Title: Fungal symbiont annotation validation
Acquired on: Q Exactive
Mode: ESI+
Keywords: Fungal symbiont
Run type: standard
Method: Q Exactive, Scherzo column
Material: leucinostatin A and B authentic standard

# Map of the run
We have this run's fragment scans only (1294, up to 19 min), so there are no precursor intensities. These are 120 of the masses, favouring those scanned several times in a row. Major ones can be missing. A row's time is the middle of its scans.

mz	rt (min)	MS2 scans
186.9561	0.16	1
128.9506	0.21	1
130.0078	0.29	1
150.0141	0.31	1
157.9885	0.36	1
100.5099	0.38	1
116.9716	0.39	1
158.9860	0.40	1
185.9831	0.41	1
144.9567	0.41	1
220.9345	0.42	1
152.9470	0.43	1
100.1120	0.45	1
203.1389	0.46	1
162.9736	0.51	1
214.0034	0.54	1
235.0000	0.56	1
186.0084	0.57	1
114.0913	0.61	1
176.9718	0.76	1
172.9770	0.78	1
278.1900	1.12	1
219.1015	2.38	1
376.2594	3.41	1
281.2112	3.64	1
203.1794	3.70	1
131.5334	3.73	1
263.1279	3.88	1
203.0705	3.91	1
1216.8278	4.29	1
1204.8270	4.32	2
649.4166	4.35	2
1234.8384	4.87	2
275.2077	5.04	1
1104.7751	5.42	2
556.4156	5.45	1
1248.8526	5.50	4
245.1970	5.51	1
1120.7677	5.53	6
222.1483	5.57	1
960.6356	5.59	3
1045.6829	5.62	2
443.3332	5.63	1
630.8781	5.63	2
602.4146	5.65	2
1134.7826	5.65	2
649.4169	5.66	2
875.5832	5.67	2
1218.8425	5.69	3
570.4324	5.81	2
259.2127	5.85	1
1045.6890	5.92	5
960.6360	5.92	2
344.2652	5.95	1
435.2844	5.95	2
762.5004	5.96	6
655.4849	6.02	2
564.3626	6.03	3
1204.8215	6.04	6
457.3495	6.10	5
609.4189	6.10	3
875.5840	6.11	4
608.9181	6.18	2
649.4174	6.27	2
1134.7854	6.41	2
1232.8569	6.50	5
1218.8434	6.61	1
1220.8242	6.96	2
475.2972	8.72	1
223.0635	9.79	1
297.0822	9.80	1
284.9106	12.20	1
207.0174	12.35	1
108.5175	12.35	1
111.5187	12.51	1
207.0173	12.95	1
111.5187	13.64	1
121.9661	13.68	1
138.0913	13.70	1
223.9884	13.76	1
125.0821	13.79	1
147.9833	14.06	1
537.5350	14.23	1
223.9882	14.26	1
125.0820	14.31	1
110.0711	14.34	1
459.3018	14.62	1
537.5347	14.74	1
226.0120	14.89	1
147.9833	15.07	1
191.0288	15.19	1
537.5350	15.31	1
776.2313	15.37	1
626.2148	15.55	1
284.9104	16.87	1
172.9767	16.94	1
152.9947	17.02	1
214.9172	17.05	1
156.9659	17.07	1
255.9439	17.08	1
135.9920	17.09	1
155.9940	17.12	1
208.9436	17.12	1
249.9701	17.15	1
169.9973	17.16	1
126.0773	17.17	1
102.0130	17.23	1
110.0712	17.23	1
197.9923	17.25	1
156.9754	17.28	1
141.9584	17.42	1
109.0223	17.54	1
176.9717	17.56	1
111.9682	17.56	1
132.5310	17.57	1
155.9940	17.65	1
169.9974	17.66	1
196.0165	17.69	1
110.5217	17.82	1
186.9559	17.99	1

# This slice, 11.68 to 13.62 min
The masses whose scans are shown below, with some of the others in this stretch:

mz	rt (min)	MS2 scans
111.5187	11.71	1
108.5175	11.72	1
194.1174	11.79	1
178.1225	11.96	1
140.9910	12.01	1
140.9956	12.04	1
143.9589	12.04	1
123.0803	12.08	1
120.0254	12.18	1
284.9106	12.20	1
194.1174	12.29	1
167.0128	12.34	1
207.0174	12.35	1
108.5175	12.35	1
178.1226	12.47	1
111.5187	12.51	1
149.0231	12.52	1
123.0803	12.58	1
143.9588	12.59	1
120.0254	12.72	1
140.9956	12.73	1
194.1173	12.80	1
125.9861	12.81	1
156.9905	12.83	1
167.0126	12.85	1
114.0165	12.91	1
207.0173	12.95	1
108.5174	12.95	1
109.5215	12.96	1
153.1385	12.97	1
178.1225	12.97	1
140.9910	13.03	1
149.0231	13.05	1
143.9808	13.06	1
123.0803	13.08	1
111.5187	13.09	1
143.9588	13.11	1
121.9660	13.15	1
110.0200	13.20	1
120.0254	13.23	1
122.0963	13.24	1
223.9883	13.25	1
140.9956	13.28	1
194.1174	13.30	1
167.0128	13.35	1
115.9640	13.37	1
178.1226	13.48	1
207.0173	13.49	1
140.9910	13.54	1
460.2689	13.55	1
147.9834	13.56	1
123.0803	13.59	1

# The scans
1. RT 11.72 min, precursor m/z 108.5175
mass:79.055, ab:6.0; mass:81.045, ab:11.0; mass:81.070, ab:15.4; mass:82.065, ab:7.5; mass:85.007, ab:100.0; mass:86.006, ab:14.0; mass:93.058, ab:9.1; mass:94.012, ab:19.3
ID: No annotation.

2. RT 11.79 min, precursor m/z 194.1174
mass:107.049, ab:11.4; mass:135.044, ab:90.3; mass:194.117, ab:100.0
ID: The ion is C11H16NO2+. Confidence 0.99.

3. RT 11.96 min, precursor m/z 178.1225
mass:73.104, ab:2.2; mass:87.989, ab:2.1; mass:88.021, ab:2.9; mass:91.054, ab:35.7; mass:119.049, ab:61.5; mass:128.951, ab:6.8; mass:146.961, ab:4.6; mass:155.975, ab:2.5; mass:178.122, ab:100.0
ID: The ion is C11H16NO+. Confidence 1.00.

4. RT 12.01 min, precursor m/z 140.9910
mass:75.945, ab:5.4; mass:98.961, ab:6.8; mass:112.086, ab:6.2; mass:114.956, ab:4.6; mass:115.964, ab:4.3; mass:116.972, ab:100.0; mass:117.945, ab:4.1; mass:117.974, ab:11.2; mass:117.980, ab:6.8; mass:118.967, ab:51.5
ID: Reads as inorganic or metal-containing ion. Confidence 0.80.

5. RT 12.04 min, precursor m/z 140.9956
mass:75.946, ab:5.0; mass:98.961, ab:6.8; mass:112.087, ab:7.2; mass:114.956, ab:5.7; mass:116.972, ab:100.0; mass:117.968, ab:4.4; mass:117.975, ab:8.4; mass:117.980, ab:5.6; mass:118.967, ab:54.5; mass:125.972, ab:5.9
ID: Reads as inorganic or metal-containing ion. Confidence 0.80.

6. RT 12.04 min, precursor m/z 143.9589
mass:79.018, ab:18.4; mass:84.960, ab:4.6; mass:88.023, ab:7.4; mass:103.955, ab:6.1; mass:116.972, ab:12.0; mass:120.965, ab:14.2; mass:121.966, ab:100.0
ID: Reads as inorganic or metal-containing ion. Confidence 0.80.

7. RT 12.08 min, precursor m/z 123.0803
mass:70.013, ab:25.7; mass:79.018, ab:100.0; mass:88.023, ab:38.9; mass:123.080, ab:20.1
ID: Ion C8H11O+, likely [M+H]+ of C8H10O; structure open. Confidence 0.96.

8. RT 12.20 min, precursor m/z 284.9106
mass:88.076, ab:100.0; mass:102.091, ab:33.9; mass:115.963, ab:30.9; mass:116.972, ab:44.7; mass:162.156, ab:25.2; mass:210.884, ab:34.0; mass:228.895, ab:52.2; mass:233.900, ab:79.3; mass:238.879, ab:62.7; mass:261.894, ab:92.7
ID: No confident match or formula.

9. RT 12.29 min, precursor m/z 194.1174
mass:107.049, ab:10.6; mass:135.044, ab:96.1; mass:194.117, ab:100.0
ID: The ion is C11H16NO2+. Confidence 0.99.

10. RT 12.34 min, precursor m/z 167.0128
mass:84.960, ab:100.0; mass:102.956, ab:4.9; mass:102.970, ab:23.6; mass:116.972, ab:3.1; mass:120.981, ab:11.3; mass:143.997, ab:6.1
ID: Reads as inorganic or metal-containing ion. Confidence 0.80.

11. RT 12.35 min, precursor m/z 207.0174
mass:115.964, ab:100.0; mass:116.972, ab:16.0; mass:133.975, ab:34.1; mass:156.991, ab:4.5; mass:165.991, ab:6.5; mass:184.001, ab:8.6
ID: Reads as inorganic or metal-containing ion. Confidence 0.80.

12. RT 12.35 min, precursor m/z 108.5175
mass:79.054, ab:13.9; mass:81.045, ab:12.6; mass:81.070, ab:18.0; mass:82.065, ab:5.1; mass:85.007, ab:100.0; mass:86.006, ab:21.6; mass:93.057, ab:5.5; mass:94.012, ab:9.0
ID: Not annotated.

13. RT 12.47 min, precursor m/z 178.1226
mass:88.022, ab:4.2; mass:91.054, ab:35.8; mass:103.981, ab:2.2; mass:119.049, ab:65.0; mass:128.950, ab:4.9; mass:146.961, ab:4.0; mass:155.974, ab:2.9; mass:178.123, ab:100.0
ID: The ion is C11H16NO+. Confidence 1.00.

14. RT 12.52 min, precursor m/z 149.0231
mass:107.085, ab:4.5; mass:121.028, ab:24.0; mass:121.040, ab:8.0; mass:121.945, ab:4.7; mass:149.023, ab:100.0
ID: The ion is C8H5O3+. Confidence 0.94.

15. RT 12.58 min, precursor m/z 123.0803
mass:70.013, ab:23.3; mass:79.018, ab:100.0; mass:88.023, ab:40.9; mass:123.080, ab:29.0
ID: Ion C8H11O+, likely [M+H]+ of C8H10O; structure open. Confidence 0.96.

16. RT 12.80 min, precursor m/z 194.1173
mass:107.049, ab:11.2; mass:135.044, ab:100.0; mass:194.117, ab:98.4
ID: The ion is C11H16NO2+. Confidence 0.99.

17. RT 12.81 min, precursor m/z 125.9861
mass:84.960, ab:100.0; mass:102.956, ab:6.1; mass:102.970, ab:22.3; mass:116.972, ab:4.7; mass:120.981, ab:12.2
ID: Likely calcium adduct ion: CaC3H4NO2+. Confidence 0.65.

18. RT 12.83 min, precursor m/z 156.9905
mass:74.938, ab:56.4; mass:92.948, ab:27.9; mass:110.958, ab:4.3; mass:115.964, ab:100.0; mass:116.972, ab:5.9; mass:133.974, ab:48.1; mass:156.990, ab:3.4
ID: Reads as inorganic or metal-containing ion. Confidence 0.80.

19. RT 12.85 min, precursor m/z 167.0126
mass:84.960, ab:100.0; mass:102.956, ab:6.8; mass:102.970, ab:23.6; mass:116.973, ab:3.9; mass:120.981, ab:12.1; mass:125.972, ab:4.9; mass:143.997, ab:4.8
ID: Reads as inorganic or metal-containing ion. Confidence 0.80.

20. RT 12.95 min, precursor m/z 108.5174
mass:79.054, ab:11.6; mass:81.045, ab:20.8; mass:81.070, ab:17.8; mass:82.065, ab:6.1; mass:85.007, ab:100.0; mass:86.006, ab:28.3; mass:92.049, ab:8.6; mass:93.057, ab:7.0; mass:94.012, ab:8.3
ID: Not annotated.

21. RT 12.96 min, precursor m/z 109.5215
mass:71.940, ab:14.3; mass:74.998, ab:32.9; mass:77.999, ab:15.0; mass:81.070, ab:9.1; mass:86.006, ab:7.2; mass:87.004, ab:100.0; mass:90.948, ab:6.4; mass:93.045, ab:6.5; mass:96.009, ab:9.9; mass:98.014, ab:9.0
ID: No confident match or formula.

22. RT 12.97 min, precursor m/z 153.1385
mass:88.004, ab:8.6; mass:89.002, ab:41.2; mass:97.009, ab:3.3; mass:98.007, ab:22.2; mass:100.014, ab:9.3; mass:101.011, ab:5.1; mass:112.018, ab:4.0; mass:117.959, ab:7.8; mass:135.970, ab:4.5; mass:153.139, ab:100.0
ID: Ion formula probably C9H17N2+. This spectrum alone may not be enough to confirm it.

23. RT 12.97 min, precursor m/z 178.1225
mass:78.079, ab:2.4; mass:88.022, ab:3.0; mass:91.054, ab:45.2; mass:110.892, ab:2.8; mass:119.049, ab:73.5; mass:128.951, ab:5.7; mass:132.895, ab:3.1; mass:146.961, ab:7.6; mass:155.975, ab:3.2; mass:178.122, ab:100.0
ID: The ion is C11H16NO+. Confidence 1.00.

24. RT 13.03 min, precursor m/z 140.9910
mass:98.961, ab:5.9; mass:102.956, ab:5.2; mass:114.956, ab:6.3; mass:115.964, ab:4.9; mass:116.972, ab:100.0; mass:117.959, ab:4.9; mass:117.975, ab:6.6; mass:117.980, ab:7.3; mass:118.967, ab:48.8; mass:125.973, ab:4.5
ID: Reads as inorganic or metal-containing ion. Confidence 0.80.

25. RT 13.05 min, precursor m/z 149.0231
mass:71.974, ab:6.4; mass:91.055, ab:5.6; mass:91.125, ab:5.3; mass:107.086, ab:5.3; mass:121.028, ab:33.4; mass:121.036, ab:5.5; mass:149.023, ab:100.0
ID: The ion is C8H5O3+. Confidence 0.90.

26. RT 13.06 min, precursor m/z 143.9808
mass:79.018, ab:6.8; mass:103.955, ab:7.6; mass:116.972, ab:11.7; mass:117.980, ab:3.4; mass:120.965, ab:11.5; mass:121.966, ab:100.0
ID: Reads as inorganic or metal-containing ion. Confidence 0.80.

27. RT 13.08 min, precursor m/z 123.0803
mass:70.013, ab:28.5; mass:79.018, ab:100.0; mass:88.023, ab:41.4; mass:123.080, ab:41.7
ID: Ion C8H11O+, likely [M+H]+ of C8H10O; structure open. Confidence 0.96.

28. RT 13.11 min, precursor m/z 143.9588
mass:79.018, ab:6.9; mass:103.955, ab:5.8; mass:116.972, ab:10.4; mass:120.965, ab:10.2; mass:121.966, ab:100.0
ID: Reads as inorganic or metal-containing ion. Confidence 0.80.

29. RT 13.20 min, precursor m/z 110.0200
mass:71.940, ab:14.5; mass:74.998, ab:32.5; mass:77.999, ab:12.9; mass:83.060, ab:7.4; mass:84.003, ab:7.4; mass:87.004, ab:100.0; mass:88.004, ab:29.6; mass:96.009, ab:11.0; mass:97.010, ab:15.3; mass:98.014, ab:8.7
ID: Not annotated.

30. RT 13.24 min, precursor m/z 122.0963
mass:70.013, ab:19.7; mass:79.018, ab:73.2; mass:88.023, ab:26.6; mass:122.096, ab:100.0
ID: Ion formula probably C8H12N+. This spectrum alone may not be enough to confirm it. Some main peaks are unassigned, so the spectrum may be mixed.

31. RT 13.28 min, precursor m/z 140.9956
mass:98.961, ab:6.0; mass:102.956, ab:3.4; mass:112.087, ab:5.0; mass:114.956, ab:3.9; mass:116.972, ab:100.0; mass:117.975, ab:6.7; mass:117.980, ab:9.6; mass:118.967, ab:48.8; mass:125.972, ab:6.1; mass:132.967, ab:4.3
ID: Reads as inorganic or metal-containing ion. Confidence 0.80.

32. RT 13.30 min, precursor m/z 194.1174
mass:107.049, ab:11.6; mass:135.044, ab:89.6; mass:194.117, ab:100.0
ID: The ion is C11H16NO2+. Confidence 0.99.

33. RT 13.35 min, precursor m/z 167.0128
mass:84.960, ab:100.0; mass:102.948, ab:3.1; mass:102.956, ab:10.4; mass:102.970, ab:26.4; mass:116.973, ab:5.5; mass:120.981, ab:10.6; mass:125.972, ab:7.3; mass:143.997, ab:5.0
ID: Reads as inorganic or metal-containing ion. Confidence 0.80.

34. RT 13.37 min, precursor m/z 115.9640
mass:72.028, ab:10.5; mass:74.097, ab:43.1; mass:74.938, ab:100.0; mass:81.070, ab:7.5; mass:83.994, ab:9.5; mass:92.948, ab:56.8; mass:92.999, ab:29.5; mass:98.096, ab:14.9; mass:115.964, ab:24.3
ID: Not annotated.

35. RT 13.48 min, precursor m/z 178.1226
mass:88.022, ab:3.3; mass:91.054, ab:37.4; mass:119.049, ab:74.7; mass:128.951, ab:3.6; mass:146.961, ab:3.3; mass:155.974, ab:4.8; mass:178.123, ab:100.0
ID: The ion is C11H16NO+. Confidence 1.00.

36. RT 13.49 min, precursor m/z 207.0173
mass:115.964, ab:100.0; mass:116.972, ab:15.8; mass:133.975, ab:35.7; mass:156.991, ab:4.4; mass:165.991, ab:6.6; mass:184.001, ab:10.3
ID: Reads as inorganic or metal-containing ion. Confidence 0.80.

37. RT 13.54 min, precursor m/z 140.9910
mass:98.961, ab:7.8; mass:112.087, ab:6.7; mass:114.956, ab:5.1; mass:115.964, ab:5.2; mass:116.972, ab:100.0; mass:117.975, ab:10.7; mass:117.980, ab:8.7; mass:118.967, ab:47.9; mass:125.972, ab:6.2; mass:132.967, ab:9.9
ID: Reads as inorganic or metal-containing ion. Confidence 0.80.

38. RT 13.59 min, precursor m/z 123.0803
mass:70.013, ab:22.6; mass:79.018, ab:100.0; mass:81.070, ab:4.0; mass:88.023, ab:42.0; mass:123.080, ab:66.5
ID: Ion C8H11O+, likely [M+H]+ of C8H10O; structure open. Confidence 0.97.

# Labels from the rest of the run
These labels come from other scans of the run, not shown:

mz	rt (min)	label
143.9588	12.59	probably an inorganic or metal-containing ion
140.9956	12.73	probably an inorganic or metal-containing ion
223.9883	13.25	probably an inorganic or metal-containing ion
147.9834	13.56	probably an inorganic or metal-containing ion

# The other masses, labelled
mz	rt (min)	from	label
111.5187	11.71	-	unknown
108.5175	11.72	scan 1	unknown
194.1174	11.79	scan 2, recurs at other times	C11H16NO2+ (perhaps background, or a peak's tail)
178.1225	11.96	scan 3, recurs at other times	C11H16NO+ (perhaps background, or a peak's tail)
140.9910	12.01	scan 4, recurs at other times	probably an inorganic or metal-containing ion (perhaps background, or a peak's tail)
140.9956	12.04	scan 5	probably an inorganic or metal-containing ion
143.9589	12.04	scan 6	probably an inorganic or metal-containing ion
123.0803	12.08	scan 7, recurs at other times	probably C8H10O [M+H]+ (perhaps background, or a peak's tail)
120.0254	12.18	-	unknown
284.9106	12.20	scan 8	unknown
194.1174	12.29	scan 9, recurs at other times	C11H16NO2+ (perhaps background, or a peak's tail)
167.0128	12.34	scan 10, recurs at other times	probably an inorganic or metal-containing ion (perhaps background, or a peak's tail)
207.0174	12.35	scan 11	probably an inorganic or metal-containing ion
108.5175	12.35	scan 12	unknown
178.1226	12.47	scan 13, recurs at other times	C11H16NO+ (perhaps background, or a peak's tail)
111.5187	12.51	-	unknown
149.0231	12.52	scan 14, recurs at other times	C8H5O3+ (perhaps background, or a peak's tail)
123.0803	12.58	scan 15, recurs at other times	probably C8H10O [M+H]+ (perhaps background, or a peak's tail)
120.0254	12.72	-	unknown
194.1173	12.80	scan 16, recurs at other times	C11H16NO2+ (perhaps background, or a peak's tail)
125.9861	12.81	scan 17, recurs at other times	probably a calcium adduct ion (perhaps background, or a peak's tail)
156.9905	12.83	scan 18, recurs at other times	probably an inorganic or metal-containing ion (perhaps background, or a peak's tail)
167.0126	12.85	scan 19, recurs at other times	probably an inorganic or metal-containing ion (perhaps background, or a peak's tail)
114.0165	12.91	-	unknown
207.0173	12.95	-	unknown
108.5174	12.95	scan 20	unknown
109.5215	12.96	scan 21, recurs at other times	unknown (perhaps background, or a peak's tail)
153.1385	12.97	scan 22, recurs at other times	tentatively C9H17N2+ (perhaps background, or a peak's tail)
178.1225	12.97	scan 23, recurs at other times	C11H16NO+ (perhaps background, or a peak's tail)
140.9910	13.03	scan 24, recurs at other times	probably an inorganic or metal-containing ion (perhaps background, or a peak's tail)
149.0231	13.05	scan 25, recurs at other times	C8H5O3+ (perhaps background, or a peak's tail)
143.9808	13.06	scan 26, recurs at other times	probably an inorganic or metal-containing ion (perhaps background, or a peak's tail)
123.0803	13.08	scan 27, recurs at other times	probably C8H10O [M+H]+ (perhaps background, or a peak's tail)
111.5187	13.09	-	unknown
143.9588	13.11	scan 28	probably an inorganic or metal-containing ion
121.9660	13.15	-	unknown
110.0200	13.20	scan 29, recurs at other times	unknown (perhaps background, or a peak's tail)
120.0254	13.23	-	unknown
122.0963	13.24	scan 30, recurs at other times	tentatively C8H12N+ (the spectrum may be mixed) (perhaps background, or a peak's tail)
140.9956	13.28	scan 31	probably an inorganic or metal-containing ion
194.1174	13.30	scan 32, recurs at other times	C11H16NO2+ (perhaps background, or a peak's tail)
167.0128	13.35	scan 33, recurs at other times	probably an inorganic or metal-containing ion (perhaps background, or a peak's tail)
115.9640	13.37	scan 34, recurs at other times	unknown (perhaps background, or a peak's tail)
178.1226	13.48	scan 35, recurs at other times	C11H16NO+ (perhaps background, or a peak's tail)
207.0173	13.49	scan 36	probably an inorganic or metal-containing ion
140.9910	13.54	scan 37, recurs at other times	probably an inorganic or metal-containing ion (perhaps background, or a peak's tail)
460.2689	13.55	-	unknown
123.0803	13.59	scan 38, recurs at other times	probably C8H10O [M+H]+ (perhaps background, or a peak's tail)